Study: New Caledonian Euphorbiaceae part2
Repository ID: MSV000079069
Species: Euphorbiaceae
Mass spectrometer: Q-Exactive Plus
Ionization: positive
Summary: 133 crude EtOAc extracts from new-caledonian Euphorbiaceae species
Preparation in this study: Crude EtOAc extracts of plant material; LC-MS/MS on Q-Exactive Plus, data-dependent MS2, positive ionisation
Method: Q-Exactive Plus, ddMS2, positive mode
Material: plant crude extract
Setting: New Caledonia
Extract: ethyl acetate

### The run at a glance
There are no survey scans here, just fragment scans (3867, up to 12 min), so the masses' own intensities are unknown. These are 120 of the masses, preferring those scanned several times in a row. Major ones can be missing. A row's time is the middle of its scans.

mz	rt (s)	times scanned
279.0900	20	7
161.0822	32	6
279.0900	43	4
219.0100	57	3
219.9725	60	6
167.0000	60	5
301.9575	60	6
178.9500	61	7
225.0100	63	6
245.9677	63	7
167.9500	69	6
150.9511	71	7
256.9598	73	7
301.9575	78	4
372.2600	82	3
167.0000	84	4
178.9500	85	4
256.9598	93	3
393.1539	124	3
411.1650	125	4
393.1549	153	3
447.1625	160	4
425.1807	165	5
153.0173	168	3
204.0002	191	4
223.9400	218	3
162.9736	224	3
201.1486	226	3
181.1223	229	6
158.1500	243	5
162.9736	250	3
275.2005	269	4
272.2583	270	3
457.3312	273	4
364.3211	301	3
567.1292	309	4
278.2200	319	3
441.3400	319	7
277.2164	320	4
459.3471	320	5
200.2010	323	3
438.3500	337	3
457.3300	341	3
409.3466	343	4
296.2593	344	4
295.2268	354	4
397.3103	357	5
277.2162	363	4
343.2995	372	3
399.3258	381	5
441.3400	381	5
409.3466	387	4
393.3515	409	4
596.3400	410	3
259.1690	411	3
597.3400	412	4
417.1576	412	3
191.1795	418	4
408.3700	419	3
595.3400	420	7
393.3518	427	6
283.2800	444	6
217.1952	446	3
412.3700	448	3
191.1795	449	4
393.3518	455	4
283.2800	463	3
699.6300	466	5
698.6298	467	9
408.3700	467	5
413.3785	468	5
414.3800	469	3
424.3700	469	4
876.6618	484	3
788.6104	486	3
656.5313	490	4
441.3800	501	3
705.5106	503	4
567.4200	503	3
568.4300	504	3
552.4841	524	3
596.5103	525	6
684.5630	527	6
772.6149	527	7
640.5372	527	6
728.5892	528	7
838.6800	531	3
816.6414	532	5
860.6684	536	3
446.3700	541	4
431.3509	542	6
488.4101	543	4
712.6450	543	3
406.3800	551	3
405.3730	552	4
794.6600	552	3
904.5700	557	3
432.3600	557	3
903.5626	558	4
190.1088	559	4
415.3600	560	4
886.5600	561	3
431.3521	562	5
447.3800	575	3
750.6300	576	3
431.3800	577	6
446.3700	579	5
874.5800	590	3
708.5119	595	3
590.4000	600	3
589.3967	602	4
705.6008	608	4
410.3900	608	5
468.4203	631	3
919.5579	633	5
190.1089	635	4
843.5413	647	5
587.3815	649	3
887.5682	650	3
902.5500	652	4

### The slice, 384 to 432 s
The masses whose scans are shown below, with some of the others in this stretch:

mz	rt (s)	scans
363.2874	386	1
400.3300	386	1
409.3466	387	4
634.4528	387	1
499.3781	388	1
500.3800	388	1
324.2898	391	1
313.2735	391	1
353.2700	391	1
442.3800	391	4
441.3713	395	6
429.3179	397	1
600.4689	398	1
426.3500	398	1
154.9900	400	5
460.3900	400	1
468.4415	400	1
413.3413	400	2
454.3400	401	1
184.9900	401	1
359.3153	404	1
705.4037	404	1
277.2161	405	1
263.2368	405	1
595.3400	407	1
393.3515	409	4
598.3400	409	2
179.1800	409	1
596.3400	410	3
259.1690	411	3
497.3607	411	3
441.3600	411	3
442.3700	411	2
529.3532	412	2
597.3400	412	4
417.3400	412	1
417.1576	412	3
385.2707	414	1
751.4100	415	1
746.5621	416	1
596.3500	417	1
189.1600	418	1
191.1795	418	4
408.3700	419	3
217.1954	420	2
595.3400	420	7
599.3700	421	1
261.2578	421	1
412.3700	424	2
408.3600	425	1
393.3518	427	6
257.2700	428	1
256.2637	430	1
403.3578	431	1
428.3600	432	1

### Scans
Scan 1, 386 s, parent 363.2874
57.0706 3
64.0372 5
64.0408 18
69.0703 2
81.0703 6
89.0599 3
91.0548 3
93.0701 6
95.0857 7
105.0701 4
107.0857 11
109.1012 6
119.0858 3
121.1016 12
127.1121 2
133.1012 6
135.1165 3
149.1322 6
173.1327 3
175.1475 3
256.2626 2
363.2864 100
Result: Small ions: 149.1322 C11H17+, 135.1165 C10H15+, 133.1012 C10H13+, 127.1121 C8H15O+, 119.0858 C9H11+, 109.1012 C8H13+, 107.0857 C8H11+, 105.0701 C8H9+, 95.0857 C7H11+, 93.0701 C7H9+, 91.0548 C7H7+, 89.0599 C4H9O2+, 81.0703 C6H9+, 69.0703 C5H9+. Possible markers: 91.0548 (benzyl or tropylium), 89.0599 (polyethylene glycol unit).

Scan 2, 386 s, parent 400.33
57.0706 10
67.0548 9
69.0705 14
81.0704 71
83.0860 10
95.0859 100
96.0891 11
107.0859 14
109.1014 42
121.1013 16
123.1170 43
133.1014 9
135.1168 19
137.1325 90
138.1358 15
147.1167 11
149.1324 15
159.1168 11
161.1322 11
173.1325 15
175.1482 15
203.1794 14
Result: Ion formula probably C27H43O2+. The selected precursor is its M+1 isotope peak.

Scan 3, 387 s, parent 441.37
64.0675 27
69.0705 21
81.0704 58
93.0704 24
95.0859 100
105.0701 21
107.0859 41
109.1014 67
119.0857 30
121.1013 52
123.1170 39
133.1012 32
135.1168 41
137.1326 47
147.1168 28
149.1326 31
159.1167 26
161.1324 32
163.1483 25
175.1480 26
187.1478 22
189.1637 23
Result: Small ions: 163.1483 C12H19+, 161.1324 C12H17+, 159.1167 C12H15+, 149.1326 C11H17+, 147.1168 C11H15+, 137.1326 C10H17+, 135.1168 C10H15+, 133.1012 C10H13+, 123.1170 C9H15+, 119.0857 C9H11+, 109.1014 C8H13+, 107.0859 C8H11+, 105.0701 C8H9+, 95.0859 C7H11+, 93.0704 C7H9+, 81.0704 C6H9+, 69.0705 C5H9+.

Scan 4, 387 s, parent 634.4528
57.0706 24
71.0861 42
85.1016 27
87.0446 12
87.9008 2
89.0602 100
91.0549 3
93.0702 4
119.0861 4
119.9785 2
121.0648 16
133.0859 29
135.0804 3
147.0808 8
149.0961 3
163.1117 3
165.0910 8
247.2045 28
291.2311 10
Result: Putatively Nonoxynol-9 (C33H60O10, [M+NH4]+): C(CC)CCCCCCc1ccc(OCCOCCOCCOCCOCCOCCOCCOCCOCCO)cc1 Regioisomers cannot be ruled out by MS2. (Benzenoids / Phenol ethers).
Assigned peaks: 57.0706 = C4H9+ from *CCCC; 71.0861 = C5H11+ from *CCCCC; 85.1016 = C6H13+ from *CCCCCC; 87.0446 = C4H7O2+; 89.0602 = C4H9O2+ from *CCOCCO; 91.0549 = C7H7+ benzyl/tropylium; 93.0702 = C7H9+; 119.0861 = C9H11+; 121.0648 = C8H9O+; 133.0859 = C6H13O3+ from *CCOCCOCCO; 135.0804 = C9H11O+; 147.0808 = C10H11O+; 149.0961 = C10H13O+; 163.1117 = C11H15O+; 165.0910 = C10H13O2+

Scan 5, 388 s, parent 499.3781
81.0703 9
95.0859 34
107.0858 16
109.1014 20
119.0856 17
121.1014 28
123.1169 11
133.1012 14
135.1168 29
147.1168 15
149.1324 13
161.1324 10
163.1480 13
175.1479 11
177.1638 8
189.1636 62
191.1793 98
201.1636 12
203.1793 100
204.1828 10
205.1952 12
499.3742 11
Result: Putatively Ursolic acid 3-acetate (C32H50O4, [M+H]+): CC(=O)OC1CCC2(C)C(CCC3(C)C2CC=C2C4C(C)C(C)CCC4(C(=O)O)CCC23C)C1(C)C Alternative with the same formula: Oleanolic acid 3-acetate (CC(=O)OC1CCC2(C)C(CCC3(C)C2CC=C2C4CC(C)(C)CCC4(C(=O)O)CCC23C)C1(C)C). Class: Prenol lipids.
Assigned peaks: 81.0703 = C6H9+; 95.0859 = C7H11+; 107.0858 = C8H11+; 109.1014 = C8H13+; 119.0856 = C9H11+; 123.1169 = C9H15+; 133.1012 = C10H13+; 135.1168 = C10H15+; 147.1168 = C11H15+; 149.1324 = C11H17+; 161.1324 = C12H17+; 163.1480 = C12H19+; 175.1479 = C13H19+; 177.1638 = C13H21+; 189.1636 = C14H21+; 191.1793 = C14H23+; 201.1636 = C15H21+; 203.1793 = C15H23+; 205.1952 = C15H25+; 499.3742 = C32H51O4+ precursor

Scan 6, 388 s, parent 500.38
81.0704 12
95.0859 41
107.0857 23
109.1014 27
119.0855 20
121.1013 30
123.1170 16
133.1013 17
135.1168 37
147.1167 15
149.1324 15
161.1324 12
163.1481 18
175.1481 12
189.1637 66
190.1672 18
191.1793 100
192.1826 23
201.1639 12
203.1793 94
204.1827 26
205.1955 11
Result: Ion formula probably C32H51O4+. The selected precursor is its M+1 isotope peak.

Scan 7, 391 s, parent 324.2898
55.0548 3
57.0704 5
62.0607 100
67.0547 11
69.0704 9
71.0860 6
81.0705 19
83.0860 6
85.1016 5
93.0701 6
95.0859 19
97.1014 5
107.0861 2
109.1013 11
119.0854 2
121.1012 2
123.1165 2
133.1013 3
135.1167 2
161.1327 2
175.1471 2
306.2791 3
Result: [M+H]+ of NAE 18:2, C20H37NO2; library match, given at the level the spectrum supports. Compound class: N-acylethanolamine.
Assigned peaks: 55.0548 = C4H7+; 57.0704 = C4H9+; 62.0607 = C2H8NO+; 67.0547 = C5H7+; 69.0704 = C5H9+; 71.0860 = C5H11+; 81.0705 = C6H9+; 83.0860 = C6H11+; 85.1016 = C6H13+; 93.0701 = C7H9+; 95.0859 = C7H11+; 97.1014 = C7H13+; 107.0861 = C8H11+; 109.1013 = C8H13+; 119.0854 = C9H11+; 123.1165 = C9H15+; 133.1013 = C10H13+; 135.1167 = C10H15+; 161.1327 = C12H17+; 306.2791 = C20H36NO+ loss of H2O

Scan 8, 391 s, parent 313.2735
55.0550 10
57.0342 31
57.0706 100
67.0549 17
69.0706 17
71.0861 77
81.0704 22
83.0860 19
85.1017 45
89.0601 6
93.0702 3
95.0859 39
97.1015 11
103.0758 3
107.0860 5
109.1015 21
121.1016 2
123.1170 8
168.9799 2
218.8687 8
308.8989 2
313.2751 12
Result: Small ions: 123.1170 C9H15+, 109.1015 C8H13+, 97.1015 C7H13+, 95.0859 C7H11+, 89.0601 C4H9O2+, 85.1017 C6H13+, 83.0860 C6H11+, 81.0704 C6H9+, 71.0861 C5H11+, 67.0549 C5H7+.

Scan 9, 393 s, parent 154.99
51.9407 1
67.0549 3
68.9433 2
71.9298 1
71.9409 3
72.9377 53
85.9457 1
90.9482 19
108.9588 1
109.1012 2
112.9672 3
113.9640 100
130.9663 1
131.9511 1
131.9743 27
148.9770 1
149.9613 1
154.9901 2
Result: Likely inorganic or metal-containing ion.

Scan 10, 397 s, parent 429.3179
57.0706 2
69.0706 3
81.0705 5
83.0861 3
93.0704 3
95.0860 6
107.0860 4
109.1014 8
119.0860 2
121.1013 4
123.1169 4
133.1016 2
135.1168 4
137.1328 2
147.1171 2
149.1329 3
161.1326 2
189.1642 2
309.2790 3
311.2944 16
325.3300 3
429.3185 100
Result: Small ions: 161.1326 C12H17+, 149.1329 C11H17+, 147.1171 C11H15+, 137.1328 C10H17+, 135.1168 C10H15+, 133.1016 C10H13+, 123.1169 C9H15+, 119.0860 C9H11+, 109.1014 C8H13+, 107.0860 C8H11+, 95.0860 C7H11+, 93.0704 C7H9+, 83.0861 C6H11+, 81.0705 C6H9+.

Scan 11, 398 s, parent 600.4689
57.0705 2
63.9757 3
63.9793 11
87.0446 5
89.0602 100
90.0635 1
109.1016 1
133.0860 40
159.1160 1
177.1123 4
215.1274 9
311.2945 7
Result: Small ions: 133.0860 C6H13O3+, 89.0602 C4H9O2+, 87.0446 C4H7O2+. Possible markers: 133.0860 (polyethylene glycol unit), 89.0602 (polyethylene glycol unit).

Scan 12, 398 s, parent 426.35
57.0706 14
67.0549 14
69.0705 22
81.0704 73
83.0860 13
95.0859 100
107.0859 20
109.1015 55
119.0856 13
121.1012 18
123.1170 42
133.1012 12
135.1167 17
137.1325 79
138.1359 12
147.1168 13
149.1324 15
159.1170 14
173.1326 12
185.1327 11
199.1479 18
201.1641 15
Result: Small ions: 173.1326 C13H17+, 159.1170 C12H15+, 149.1324 C11H17+, 147.1168 C11H15+, 137.1325 C10H17+, 135.1167 C10H15+, 133.1012 C10H13+, 123.1170 C9H15+, 119.0856 C9H11+, 109.1015 C8H13+, 107.0859 C8H11+, 95.0859 C7H11+, 83.0860 C6H11+, 81.0704 C6H9+, 69.0705 C5H9+.

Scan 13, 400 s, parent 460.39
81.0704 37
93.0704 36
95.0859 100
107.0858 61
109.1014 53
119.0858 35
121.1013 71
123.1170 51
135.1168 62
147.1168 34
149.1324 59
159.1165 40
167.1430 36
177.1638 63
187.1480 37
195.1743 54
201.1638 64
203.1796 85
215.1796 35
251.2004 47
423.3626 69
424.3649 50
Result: Small ions: 167.1430 C11H19O+, 159.1165 C12H15+, 149.1324 C11H17+, 147.1168 C11H15+, 135.1168 C10H15+, 123.1170 C9H15+, 119.0858 C9H11+, 109.1014 C8H13+, 107.0858 C8H11+, 95.0859 C7H11+, 93.0704 C7H9+, 81.0704 C6H9+.

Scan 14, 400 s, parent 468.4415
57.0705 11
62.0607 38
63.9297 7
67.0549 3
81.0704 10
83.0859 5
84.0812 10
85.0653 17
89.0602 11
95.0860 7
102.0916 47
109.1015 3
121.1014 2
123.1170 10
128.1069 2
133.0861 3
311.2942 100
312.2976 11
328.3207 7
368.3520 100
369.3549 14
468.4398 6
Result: Small ions: 123.1170 C9H15+, 102.0916 C5H12NO+, 95.0860 C7H11+, 89.0602 C4H9O2+, 85.0653 C5H9O+, 84.0812 C5H10N+, 83.0859 C6H11+, 81.0704 C6H9+, 62.0607 C2H8NO+.

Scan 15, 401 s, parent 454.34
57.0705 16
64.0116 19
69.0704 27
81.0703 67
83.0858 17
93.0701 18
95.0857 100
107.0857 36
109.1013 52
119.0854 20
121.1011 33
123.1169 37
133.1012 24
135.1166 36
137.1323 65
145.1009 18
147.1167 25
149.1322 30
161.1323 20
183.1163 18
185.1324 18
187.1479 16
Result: Ion formula probably C30H45O3+. The selected precursor is its M+1 isotope peak.

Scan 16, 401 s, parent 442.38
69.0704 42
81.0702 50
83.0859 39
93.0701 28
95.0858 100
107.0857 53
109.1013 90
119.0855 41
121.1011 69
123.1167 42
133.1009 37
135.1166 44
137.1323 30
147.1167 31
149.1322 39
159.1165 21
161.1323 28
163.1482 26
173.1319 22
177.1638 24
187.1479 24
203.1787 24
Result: Small ions: 163.1482 C12H19+, 161.1323 C12H17+, 159.1165 C12H15+, 149.1322 C11H17+, 147.1167 C11H15+, 137.1323 C10H17+, 135.1166 C10H15+, 133.1009 C10H13+, 123.1167 C9H15+, 119.0855 C9H11+, 109.1013 C8H13+, 107.0857 C8H11+, 95.0858 C7H11+, 93.0701 C7H9+, 83.0859 C6H11+, 81.0702 C6H9+, 69.0704 C5H9+.

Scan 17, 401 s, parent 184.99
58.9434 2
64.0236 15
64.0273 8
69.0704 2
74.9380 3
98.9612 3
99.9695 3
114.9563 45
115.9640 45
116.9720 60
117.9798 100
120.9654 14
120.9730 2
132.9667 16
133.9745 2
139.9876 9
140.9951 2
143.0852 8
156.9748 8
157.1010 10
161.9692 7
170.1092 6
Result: Likely inorganic or metal-containing ion.

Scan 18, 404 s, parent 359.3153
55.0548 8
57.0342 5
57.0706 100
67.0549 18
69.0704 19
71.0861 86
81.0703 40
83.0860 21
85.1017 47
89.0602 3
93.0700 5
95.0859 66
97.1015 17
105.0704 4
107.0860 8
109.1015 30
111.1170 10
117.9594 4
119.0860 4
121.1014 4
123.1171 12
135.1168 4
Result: [M+H]+ of MG 18:0, C21H42O4; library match, given at the level the spectrum supports. Branching and the place of the chain on the backbone are not determined. Compound class: monoacylglycerol.
Assigned peaks: 55.0548 = C4H7+; 57.0342 = C3H5O+; 57.0706 = C4H9+; 67.0549 = C5H7+; 69.0704 = C5H9+; 71.0861 = C5H11+; 81.0703 = C6H9+; 83.0860 = C6H11+; 85.1017 = C6H13+; 93.0700 = C7H9+; 95.0859 = C7H11+; 97.1015 = C7H13+; 107.0860 = C8H11+; 109.1015 = C8H13+; 111.1170 = C8H15+; 119.0860 = C9H11+; 123.1171 = C9H15+; 135.1168 = C10H15+

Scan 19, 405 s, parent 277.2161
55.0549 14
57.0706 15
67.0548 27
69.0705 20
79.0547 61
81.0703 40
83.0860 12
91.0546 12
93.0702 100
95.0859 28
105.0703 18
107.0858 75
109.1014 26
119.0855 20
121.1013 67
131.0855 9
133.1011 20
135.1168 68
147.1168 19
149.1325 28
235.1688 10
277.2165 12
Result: FA 18:3;O, C18H30O3, [M+H-H2O]+ (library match). The places of the oxygens and of any double bond are not determined. Class: fatty acid.
Assigned peaks: 55.0549 = C4H7+; 57.0706 = C4H9+; 67.0548 = C5H7+; 69.0705 = C5H9+; 79.0547 = C6H7+; 81.0703 = C6H9+; 83.0860 = C6H11+; 91.0546 = C7H7+; 93.0702 = C7H9+; 95.0859 = C7H11+; 105.0703 = C8H9+; 107.0858 = C8H11+; 109.1014 = C8H13+; 119.0855 = C9H11+; 131.0855 = C10H11+; 133.1011 = C10H13+; 135.1168 = C10H15+; 147.1168 = C11H15+; 149.1325 = C11H17+; 235.1688 = C15H23O2+ loss of C3H6; 277.2165 = C18H29O2+ precursor

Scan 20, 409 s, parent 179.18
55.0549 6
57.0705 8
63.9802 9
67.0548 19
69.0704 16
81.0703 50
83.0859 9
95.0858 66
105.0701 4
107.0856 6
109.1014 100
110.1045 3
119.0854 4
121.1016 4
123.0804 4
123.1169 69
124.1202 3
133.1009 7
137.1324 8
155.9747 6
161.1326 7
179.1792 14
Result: Small ions: 137.1324 C10H17+, 123.1169 C9H15+, 109.1014 C8H13+, 107.0856 C8H11+, 95.0858 C7H11+, 83.0859 C6H11+, 81.0703 C6H9+, 69.0704 C5H9+, 67.0548 C5H7+.

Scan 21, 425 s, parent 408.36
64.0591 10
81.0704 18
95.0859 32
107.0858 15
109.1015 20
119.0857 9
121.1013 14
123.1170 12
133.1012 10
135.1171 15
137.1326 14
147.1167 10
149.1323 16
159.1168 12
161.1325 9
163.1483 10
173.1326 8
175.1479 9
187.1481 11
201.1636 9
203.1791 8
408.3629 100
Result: Small ions: 173.1326 C13H17+, 163.1483 C12H19+, 161.1325 C12H17+, 159.1168 C12H15+, 149.1323 C11H17+, 147.1167 C11H15+, 137.1326 C10H17+, 135.1171 C10H15+, 133.1012 C10H13+, 123.1170 C9H15+, 119.0857 C9H11+, 109.1015 C8H13+, 107.0858 C8H11+, 95.0859 C7H11+, 81.0704 C6H9+.

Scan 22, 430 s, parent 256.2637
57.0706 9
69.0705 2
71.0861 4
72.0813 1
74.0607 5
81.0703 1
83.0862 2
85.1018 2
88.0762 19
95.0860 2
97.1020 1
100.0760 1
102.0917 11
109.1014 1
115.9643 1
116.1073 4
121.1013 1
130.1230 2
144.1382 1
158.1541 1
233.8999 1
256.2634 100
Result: Putatively Palmitamide (C16H33NO, [M+H]+): CCCCCCCCCCCCCCCC(N)=O Lipid shorthand: FA 16:0 amide. Chain, branch and double-bond positions are not determined. Belongs to Fatty Acyls.
Assigned peaks: 57.0706 = C4H9+; 69.0705 = C5H9+; 71.0861 = C5H11+; 74.0607 = C3H8NO+; 81.0703 = C6H9+; 83.0862 = C6H11+; 85.1018 = C6H13+; 88.0762 = C4H10NO+; 95.0860 = C7H11+; 97.1020 = C7H13+; 100.0760 = C5H10NO+; 102.0917 = C5H12NO+; 109.1014 = C8H13+; 116.1073 = C6H14NO+; 130.1230 = C7H16NO+; 144.1382 = C8H18NO+; 158.1541 = C9H20NO+ loss of C7H14; 256.2634 = C16H34NO+ precursor

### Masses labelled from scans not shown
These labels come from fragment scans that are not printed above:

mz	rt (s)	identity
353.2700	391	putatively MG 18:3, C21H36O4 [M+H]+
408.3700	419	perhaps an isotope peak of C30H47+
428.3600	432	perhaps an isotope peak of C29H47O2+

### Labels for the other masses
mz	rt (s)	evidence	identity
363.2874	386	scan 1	unlabelled
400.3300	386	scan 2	perhaps an isotope peak of C27H43O2+
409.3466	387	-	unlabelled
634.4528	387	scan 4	putatively Nonoxynol-9, C33H60O10 [M+NH4]+, usually a lab contaminant
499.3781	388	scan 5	putatively Ursolic acid 3-acetate or an isomer, C32H50O4 [M+H]+
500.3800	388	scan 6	perhaps an isotope peak of C32H51O4+
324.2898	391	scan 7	putatively NAE 18:2, C20H37NO2 [M+H]+
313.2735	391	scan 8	unlabelled
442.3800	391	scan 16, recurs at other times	unlabelled (perhaps background, or a peak's tail)
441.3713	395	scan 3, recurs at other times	unlabelled (perhaps background, or a peak's tail)
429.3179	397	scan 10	unlabelled
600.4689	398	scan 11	unlabelled
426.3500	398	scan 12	unlabelled
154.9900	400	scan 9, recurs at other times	probably an inorganic or metal-containing ion (perhaps background, or a peak's tail)
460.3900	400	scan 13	unlabelled
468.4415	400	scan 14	unlabelled
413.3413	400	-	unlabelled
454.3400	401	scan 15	perhaps an isotope peak of C30H45O3+
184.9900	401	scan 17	probably an inorganic or metal-containing ion
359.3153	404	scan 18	putatively MG 18:0, C21H42O4 [M+H]+
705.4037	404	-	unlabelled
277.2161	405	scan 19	putatively FA 18:3;O, C18H30O3 [M+H-H2O]+
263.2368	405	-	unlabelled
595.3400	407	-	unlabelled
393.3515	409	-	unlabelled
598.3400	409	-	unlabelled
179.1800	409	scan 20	unlabelled
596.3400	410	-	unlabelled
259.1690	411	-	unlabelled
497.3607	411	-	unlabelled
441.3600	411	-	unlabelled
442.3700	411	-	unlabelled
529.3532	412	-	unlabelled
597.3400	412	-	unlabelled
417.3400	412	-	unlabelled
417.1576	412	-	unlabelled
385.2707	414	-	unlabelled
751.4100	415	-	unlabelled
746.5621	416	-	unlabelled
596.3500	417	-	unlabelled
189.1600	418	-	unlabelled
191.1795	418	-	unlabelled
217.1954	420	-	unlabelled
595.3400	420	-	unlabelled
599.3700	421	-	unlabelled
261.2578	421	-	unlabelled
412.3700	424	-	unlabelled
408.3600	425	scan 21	unlabelled
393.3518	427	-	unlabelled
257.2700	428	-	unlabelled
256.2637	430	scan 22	putatively Palmitamide or an isomer, C16H33NO [M+H]+, usually a lab contaminant
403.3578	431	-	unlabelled